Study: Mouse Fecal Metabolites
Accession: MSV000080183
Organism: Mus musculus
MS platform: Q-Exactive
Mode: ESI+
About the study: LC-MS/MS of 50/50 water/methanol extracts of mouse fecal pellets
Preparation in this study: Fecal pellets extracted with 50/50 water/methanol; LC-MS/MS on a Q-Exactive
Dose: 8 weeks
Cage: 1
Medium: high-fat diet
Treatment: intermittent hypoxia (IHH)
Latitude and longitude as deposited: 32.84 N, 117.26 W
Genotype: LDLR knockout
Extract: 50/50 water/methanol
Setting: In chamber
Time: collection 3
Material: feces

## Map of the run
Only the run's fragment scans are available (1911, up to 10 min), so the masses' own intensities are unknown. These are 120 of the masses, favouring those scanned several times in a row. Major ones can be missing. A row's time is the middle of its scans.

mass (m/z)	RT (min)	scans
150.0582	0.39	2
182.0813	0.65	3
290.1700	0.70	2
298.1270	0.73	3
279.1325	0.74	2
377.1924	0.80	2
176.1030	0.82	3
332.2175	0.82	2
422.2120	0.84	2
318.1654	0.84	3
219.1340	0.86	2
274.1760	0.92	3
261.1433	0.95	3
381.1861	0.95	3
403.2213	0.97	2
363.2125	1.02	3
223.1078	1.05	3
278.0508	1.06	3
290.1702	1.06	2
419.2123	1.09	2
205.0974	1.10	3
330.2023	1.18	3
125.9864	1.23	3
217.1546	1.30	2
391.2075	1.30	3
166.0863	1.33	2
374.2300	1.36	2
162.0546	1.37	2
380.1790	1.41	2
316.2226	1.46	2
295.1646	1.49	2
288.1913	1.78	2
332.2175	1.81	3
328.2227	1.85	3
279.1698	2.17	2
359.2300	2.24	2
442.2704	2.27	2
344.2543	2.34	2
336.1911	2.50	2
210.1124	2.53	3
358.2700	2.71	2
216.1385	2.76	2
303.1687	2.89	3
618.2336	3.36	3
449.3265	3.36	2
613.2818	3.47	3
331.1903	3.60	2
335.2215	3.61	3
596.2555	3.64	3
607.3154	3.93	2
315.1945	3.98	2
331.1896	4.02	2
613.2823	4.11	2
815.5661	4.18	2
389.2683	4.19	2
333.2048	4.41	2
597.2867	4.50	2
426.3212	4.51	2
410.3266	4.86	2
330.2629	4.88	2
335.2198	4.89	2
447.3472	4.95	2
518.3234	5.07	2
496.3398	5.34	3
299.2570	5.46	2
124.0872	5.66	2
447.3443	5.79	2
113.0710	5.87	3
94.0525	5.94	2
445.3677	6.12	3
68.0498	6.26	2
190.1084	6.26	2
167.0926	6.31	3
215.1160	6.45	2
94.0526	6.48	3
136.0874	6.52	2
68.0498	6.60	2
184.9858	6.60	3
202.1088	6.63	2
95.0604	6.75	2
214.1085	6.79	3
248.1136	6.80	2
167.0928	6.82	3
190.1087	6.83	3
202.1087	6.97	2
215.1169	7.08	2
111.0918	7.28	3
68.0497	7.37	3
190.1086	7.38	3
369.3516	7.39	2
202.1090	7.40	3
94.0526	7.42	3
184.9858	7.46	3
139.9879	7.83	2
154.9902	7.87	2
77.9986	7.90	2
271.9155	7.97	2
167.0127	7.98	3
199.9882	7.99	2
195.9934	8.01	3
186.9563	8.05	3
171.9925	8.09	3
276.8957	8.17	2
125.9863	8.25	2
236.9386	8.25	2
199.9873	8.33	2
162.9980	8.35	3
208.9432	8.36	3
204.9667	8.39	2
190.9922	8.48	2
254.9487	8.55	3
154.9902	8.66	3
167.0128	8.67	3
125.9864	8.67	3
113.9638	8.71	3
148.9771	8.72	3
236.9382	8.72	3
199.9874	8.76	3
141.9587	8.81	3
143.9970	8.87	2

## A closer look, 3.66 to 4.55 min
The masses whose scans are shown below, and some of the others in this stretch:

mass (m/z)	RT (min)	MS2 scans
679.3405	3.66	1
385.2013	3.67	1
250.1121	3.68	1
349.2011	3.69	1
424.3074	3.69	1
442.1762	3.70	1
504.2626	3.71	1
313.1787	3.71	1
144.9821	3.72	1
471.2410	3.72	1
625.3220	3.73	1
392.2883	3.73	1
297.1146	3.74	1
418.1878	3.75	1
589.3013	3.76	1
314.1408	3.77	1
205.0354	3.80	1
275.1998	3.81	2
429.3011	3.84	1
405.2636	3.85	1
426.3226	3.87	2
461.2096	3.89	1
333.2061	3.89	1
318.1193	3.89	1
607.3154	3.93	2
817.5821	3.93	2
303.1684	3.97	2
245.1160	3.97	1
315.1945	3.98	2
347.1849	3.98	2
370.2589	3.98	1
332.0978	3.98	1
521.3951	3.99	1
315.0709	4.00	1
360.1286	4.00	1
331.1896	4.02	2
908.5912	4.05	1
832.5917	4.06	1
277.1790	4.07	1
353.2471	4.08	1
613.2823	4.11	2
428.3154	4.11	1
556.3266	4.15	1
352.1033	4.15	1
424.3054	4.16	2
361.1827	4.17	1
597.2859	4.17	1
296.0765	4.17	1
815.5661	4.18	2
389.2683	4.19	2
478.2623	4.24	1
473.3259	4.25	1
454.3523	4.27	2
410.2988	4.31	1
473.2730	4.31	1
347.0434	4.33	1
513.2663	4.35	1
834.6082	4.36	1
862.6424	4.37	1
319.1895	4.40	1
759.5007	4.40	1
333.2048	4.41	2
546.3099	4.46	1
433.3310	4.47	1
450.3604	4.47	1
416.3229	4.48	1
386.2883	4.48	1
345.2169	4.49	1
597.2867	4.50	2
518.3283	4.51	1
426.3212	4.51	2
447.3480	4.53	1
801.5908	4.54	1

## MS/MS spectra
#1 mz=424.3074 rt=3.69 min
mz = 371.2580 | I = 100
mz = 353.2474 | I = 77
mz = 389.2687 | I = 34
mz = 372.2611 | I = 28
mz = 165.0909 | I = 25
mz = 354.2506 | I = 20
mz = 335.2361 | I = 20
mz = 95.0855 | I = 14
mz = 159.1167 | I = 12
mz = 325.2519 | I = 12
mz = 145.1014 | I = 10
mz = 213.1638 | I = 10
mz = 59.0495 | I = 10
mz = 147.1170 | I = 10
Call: Peaks explained: 389.2687 C24H37O4+, 371.2580 C24H35O3+, 353.2474 C24H33O2+, 335.2361 C24H31O+, 165.0909 C10H13O2+, 95.0855 C7H11+. [M+NH4]+ of C24H38O5; probably 3-alpha-7-beta-12-keto, CC(CCC(=O)O)C1CCC2C3C(O)CC4CC(O)CCC4(C)C3CC(=O)C12C or a near isomer. (p = 0.85).
Ranked candidates for C24H38O5 [M+NH4]+: 0.47 3-alpha-7-beta-12-keto, CC(CCC(=O)O)C1CCC2C3C(O)CC4CC(O)CCC4(C)C3CC(=O)C12C; 0.05 CC(CCC(=O)O)C1CCC2C3C(=O)C(O)C4CC(O)CCC4(C)C3CCC12C; 0.04 3alpha,12beta-Dihydroxy-11-oxo-5beta-cholan-24-oic Acid, CC(CCC(=O)O)C1CCC2C3CCC4CC(O)CCC4(C)C3C(=O)C(O)C12C; 0.03 CC(CCC(=O)O)C1CCC2C3OC(=O)CC4CC(O)CCC4(C)C3CCC12C; 0.03 CC(CCC(=O)O)C1CC(=O)C2C3CCC4CC(O)CCC4(C)C3CC(O)C12C; 0.38 other

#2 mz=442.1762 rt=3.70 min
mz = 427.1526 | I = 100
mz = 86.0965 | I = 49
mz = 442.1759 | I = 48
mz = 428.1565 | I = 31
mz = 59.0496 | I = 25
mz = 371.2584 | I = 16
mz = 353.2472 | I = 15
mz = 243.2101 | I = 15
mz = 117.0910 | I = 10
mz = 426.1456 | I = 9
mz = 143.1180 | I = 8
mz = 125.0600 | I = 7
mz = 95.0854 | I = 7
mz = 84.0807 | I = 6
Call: Fragments with one fitting formula: 125.0600 C7H9O2+, 95.0854 C7H11+, 86.0965 C5H12N+, 84.0807 C5H10N+, 59.0496 C3H7O+. Commonly read as 86.0965 (leucine or isoleucine immonium), though other structures fit. No confident formula. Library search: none.

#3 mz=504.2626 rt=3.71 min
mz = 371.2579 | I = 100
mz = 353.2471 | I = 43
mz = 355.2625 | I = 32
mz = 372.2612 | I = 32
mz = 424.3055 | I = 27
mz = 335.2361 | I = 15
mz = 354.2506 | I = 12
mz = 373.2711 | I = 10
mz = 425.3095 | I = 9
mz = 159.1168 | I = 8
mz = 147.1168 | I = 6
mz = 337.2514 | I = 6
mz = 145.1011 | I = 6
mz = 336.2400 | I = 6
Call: Mass differences fit SO3 to 424.3055. The ion is C24H42NO8S+. A better scan would help confirm this.

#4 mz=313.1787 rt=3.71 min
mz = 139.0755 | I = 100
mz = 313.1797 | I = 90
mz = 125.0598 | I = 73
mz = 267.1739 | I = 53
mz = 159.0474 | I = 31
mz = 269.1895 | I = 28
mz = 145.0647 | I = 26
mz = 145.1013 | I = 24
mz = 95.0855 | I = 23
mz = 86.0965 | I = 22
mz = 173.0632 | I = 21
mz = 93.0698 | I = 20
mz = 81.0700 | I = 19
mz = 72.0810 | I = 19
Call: Mass differences fit CO2 to 269.1895, CH2O2 to 267.1739. Fragments with one fitting formula: 145.1013 C11H13+, 95.0855 C7H11+, 93.0698 C7H9+, 86.0965 C5H12N+, 81.0700 C6H9+. Commonly read as 86.0965 (leucine or isoleucine immonium), though other structures fit. No confident formula. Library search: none.

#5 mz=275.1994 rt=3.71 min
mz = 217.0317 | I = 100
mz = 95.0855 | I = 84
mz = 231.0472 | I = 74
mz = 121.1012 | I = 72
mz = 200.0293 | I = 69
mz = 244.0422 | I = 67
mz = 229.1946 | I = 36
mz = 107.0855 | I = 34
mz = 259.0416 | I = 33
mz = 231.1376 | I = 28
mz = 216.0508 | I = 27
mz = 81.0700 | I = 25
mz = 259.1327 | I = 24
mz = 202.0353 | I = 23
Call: Mass differences fit CH2O2 to 229.1946. Ion formula probably C18H27O2+. Much of the strong signal is not assigned to this ion.

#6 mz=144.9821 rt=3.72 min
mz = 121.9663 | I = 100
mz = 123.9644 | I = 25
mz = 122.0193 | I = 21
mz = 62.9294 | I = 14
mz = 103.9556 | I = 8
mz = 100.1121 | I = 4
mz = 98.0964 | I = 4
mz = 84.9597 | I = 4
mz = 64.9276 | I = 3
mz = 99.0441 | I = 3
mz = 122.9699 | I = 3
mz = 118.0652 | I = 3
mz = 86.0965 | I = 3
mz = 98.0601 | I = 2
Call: Reads as inorganic or metal-containing ion. (p = 0.80)

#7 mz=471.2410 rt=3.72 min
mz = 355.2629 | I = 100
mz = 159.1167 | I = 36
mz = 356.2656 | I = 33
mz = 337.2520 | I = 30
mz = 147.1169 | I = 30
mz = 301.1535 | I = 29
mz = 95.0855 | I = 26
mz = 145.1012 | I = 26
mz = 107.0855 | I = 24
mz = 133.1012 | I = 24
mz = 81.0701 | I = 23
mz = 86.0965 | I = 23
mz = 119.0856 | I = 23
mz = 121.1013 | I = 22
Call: Fragments with one fitting formula: 159.1167 C12H15+, 147.1169 C11H15+, 145.1012 C11H13+, 107.0855 C8H11+, 95.0855 C7H11+. No confident formula. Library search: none.

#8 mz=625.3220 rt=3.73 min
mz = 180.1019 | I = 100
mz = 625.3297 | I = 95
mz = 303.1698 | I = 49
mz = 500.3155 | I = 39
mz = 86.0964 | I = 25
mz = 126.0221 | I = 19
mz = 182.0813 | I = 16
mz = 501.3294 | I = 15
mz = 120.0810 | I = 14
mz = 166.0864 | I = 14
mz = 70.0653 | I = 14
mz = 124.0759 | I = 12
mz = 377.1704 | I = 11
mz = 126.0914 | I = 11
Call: Fragments with one fitting formula: 124.0759 C7H10NO+, 120.0810 C8H10N+, 86.0964 C5H12N+, 70.0653 C4H8N+. Commonly read as 86.0964 (leucine or isoleucine immonium), though other structures fit. No confident formula. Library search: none.

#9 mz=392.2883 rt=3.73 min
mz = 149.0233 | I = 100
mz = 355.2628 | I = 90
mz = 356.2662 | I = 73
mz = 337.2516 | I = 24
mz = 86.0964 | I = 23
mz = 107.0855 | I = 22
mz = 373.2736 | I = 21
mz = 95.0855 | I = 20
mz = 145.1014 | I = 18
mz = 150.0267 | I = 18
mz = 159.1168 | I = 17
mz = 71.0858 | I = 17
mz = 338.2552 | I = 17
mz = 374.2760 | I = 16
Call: Mass differences fit 2 H2O to 356.2662. Fragments with one fitting formula: 159.1168 C12H15+, 145.1014 C11H13+, 107.0855 C8H11+, 95.0855 C7H11+, 86.0964 C5H12N+. Commonly read as 86.0964 (leucine or isoleucine immonium), though other structures fit. No confident formula. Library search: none.

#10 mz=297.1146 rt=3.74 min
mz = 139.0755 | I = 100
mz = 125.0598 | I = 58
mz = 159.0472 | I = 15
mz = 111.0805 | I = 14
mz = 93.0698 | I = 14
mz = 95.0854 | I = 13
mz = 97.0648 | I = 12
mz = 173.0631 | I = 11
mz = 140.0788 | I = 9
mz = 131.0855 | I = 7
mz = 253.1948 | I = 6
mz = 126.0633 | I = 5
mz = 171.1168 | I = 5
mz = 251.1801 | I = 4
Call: Fragments with one fitting formula: 131.0855 C10H11+, 95.0854 C7H11+, 93.0698 C7H9+. Formula candidates: C15H21O4S+, score 0.43. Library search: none.

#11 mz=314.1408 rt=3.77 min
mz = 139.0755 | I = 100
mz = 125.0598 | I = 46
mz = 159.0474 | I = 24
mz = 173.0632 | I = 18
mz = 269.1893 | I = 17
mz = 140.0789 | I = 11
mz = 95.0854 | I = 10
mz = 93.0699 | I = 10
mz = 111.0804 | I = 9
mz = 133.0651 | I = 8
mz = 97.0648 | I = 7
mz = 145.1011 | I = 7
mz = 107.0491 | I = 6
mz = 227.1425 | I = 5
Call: Fragments with one fitting formula: 145.1011 C11H13+, 95.0854 C7H11+, 93.0699 C7H9+. Formula candidates: C15H24NO4S+, score 0.33. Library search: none.

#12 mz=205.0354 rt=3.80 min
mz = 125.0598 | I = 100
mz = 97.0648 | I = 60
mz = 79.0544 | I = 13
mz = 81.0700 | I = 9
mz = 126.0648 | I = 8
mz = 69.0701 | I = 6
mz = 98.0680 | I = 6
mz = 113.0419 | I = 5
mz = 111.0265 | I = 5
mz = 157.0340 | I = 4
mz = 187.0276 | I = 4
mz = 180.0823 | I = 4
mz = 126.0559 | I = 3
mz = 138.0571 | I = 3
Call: Formula candidates: C8H13O2S2+, score 0.62. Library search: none.

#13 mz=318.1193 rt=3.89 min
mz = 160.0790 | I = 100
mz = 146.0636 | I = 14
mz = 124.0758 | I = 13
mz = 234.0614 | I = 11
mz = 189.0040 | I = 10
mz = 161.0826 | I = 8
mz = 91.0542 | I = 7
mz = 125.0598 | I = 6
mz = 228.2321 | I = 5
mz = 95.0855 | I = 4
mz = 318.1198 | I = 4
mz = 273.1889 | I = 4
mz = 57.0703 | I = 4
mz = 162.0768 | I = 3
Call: Fragments with one fitting formula: 91.0542 C7H7+. Formula candidates: C14H24NO3S2+, score 0.60. If right, neutral C14H23NO3S2, [M+H]+. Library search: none.

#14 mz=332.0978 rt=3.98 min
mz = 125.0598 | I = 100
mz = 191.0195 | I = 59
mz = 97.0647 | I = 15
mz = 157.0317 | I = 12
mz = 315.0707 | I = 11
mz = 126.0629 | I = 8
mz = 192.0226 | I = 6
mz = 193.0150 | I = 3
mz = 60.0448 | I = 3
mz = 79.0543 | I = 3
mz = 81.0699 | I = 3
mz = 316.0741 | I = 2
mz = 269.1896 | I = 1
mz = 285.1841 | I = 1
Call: Mass differences fit NH3 to 315.0707. Ion C14H22NO4S2+, likely [M+NH4]+ of C14H18O4S2; structure open. (p = 0.83)

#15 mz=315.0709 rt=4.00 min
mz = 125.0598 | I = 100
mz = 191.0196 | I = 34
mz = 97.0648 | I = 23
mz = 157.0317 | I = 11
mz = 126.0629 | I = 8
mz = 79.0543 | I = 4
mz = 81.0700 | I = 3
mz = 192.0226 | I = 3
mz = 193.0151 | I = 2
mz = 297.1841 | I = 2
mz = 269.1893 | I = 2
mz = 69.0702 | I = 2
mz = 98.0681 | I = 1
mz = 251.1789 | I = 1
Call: Comes out with scan 14, and the two masses fit one molecule, C14H18O4S2, as [M+NH4]+ there and [M+H]+ here. That would make the ion C14H19O4S2+.

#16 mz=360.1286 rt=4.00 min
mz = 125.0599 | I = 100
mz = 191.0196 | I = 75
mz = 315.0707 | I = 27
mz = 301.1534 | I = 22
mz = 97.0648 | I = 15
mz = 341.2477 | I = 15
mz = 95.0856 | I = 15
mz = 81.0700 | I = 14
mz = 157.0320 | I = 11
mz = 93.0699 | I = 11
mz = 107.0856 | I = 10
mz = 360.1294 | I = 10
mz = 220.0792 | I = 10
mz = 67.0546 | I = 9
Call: Mass differences fit C2H7N to 315.0707. Fragments with one fitting formula: 125.0599 C7H9O2+, 107.0856 C8H11+, 95.0856 C7H11+, 93.0699 C7H9+, 81.0700 C6H9+. No confident formula. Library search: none.

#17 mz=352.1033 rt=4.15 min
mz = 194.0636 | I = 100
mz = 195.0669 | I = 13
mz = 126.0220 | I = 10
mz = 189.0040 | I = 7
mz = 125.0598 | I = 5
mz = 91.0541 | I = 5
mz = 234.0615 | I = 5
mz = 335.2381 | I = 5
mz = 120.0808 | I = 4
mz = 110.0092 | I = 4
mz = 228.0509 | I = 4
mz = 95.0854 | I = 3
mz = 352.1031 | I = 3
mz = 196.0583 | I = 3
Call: Fragments with one fitting formula: 91.0541 C7H7+. Formula candidates: C17H22NO3S2+, score 0.16. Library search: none.

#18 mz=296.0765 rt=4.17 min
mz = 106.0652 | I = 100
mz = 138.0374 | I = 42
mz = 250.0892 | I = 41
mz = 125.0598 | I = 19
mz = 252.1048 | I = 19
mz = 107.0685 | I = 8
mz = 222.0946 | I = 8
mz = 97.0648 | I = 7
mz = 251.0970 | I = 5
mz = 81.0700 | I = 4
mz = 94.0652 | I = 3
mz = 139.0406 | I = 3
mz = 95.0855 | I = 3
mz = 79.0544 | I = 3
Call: Fragments with one fitting formula: 106.0652 C7H8N+. Formula candidates: C14H18NO2S2+, score 0.47. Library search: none.

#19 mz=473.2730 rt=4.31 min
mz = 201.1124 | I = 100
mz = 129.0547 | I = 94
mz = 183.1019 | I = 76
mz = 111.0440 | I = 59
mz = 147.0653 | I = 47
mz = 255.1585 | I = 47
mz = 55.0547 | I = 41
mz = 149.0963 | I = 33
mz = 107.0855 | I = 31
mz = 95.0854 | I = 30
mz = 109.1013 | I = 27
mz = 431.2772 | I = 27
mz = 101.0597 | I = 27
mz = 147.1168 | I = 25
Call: Fragments with one fitting formula: 149.0963 C10H13O+, 109.1013 C8H13+, 107.0855 C8H11+, 95.0854 C7H11+, 55.0547 C4H7+. Formula candidates: C24H41O9+, score 0.49; C28H41O4S+, score 0.20. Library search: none.

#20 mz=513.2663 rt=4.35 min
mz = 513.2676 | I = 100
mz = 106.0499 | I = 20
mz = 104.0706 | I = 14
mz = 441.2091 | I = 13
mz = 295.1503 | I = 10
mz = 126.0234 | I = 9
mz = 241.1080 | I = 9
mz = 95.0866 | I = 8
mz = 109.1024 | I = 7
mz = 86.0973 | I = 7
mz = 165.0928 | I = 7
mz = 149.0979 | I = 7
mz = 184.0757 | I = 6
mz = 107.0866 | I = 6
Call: Fragments with one fitting formula: 106.0499 C3H8NO3+, 104.0706 C4H10NO2+, 86.0973 C5H12N+. No confident formula. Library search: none.

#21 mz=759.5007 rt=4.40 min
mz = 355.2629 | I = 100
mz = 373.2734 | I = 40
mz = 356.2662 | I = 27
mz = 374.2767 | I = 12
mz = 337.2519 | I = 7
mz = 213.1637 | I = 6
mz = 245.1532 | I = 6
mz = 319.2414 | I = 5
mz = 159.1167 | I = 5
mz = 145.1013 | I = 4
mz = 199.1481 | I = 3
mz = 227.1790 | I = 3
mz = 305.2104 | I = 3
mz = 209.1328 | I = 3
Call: Formula candidates: C39H71N2O12+, score 0.08. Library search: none.

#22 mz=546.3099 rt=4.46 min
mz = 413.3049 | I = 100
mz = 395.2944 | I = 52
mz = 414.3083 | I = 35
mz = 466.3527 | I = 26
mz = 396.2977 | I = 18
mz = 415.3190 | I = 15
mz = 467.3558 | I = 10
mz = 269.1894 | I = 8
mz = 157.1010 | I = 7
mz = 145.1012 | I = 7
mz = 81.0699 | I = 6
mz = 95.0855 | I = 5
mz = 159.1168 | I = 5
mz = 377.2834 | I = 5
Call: Mass differences fit SO3 to 466.3527. Ion formula probably C27H48NO8S+. A better scan would help confirm this.

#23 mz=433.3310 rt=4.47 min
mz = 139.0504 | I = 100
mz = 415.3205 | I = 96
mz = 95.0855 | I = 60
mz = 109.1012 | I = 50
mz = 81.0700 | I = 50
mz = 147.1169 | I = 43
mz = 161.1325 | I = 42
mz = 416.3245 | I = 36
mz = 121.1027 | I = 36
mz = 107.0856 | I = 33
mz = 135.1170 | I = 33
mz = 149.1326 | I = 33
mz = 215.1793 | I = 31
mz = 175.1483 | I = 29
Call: Mass differences fit H2O to 415.3205. Ion formula probably C27H45O4+. (p = 0.74)

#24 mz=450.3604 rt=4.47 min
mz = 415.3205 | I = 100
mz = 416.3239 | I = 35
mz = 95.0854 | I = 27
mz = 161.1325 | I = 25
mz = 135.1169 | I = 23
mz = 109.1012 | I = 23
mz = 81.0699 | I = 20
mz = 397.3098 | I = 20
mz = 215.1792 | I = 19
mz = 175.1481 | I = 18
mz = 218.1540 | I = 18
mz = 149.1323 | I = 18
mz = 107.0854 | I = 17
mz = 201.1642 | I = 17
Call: Ion C27H48NO4+, likely [M+NH4]+ of C27H44O4; structure open. A better scan would help confirm this. (p = 0.85).
Ranked candidates for C27H44O4 [M+NH4]+: 0.13 Calcitetrol, C=C1C(=CC=C2CCCC3(C)C2CCC3C(C)CCC(O)C(C)(C)O)CC(O)CC1O; 0.04 CC(CCCC(C)C1CCC2C3C(O)CC4CC(=O)CCC4(C)C3CCC12C)C(=O)O; 0.03 3alpha,12alpha-Dihydroxy-5beta-cholest-24-en-26-oic acid, CC(=CCCC(C)C1CCC2C3CCC4CC(O)CCC4(C)C3CC(O)C12C)C(=O)O; 0.80 other

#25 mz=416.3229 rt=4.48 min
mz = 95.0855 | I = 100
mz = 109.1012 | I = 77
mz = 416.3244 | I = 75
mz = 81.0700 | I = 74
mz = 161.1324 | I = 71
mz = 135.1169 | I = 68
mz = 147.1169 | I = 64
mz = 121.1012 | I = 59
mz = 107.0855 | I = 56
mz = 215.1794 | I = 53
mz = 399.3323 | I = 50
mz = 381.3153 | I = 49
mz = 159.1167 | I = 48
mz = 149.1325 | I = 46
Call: Ion C27H43O3+, likely [M+H-2H2O]+ of C27H46O5; structure open. The selected precursor is its M+1 isotope peak. (p = 0.77)

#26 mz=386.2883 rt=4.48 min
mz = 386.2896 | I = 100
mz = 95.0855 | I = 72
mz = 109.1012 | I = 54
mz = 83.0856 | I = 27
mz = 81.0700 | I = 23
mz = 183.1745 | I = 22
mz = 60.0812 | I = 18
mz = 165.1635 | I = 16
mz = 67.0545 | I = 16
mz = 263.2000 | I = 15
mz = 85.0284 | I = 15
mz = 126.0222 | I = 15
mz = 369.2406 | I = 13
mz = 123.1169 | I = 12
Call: Ion formula probably C21H40NO5+. (p = 0.76)

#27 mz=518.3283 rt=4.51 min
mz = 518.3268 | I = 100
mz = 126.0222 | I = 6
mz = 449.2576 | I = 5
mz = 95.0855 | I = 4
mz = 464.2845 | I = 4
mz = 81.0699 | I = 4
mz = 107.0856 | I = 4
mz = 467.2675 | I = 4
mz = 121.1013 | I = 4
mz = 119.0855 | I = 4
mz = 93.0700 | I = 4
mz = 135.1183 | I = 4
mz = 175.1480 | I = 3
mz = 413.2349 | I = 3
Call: Ion formula probably C30H48NO4S+. A better scan would help confirm this. (p = 0.77)

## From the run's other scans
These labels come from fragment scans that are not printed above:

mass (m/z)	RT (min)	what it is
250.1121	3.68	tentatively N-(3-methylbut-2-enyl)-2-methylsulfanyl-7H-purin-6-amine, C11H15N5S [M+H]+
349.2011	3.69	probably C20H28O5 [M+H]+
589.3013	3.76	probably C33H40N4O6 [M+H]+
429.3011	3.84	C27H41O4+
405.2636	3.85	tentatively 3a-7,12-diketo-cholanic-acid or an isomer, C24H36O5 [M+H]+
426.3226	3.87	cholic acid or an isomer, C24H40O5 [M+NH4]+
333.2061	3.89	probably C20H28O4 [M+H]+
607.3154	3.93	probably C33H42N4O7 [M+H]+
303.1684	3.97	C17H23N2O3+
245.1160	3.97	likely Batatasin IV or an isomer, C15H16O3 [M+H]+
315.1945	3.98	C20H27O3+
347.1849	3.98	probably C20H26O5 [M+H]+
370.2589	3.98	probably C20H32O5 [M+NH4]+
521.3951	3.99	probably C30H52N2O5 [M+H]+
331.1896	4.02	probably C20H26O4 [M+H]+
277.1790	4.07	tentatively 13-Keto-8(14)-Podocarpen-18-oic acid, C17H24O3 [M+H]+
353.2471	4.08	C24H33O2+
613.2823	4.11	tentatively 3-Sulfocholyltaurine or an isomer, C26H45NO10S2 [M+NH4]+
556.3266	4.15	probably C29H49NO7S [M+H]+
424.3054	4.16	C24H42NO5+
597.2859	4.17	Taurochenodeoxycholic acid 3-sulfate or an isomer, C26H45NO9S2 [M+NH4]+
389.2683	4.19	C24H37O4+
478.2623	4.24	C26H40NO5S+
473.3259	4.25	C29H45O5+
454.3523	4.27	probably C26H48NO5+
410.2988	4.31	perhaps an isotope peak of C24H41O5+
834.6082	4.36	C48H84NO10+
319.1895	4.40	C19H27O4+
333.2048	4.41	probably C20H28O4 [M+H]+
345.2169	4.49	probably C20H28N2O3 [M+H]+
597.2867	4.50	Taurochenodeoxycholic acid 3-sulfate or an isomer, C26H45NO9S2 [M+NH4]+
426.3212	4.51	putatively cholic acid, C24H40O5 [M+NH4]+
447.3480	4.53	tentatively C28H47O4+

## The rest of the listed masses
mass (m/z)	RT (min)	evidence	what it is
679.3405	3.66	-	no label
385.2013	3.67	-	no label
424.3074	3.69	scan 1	likely 3-alpha-7-beta-12-keto or an isomer, C24H38O5 [M+NH4]+
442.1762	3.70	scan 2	no label
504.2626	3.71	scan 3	probably C24H42NO8S+
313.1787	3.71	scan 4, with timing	probably [M+H-2H2O]+ of the molecule that gives 349.2011 (C20H28O5)
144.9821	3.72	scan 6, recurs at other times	probably an inorganic or metal-containing ion (perhaps background, or a peak's tail)
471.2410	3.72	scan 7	no label
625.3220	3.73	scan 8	no label
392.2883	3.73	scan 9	no label
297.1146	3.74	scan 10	no label
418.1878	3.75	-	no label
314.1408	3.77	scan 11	no label
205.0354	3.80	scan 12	no label
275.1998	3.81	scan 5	tentatively C18H27O2+ (the spectrum may be mixed)
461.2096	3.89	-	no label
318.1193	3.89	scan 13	no label
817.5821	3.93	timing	probably [2M+H]+ of the molecule that gives 426.3226 (cholic acid or an isomer)
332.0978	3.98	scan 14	probably C14H18O4S2 [M+NH4]+
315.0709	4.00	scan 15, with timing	probably [M+H]+ of the molecule that gives 332.0978 (C14H18O4S2)
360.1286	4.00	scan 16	no label
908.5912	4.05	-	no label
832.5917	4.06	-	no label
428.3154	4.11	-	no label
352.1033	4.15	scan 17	no label
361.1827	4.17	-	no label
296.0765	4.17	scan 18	no label
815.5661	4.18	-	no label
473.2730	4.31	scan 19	no label
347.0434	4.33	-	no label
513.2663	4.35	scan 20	no label
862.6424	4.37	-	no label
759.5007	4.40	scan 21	no label
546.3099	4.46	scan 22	tentatively C27H48NO8S+
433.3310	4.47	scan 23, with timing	probably [M+H]+ of the molecule that gives 450.3604 (C27H44O4)
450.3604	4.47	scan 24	probably C27H44O4 [M+NH4]+
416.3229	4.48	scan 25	perhaps an isotope peak of C27H43O3+
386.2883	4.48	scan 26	tentatively C21H40NO5+
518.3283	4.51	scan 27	tentatively C30H48NO4S+
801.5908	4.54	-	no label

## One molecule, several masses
- At 3.69 min, 2 masses probably come from one molecule, C20H28O5: 349.2011 [M+H]+ and 313.1787 [M+H-2H2O]+.
- At 3.87 min, 2 masses probably come from one molecule, cholic acid or an isomer (C24H40O5): 426.3226 [M+NH4]+ and 817.5821 [2M+H]+.
- At 3.98 min, 2 masses probably come from one molecule, C14H18O4S2: 332.0978 [M+NH4]+ and 315.0709 [M+H]+.
- At 4.47 min, 2 masses probably come from one molecule, C27H44O4: 450.3604 [M+NH4]+ and 433.3310 [M+H]+.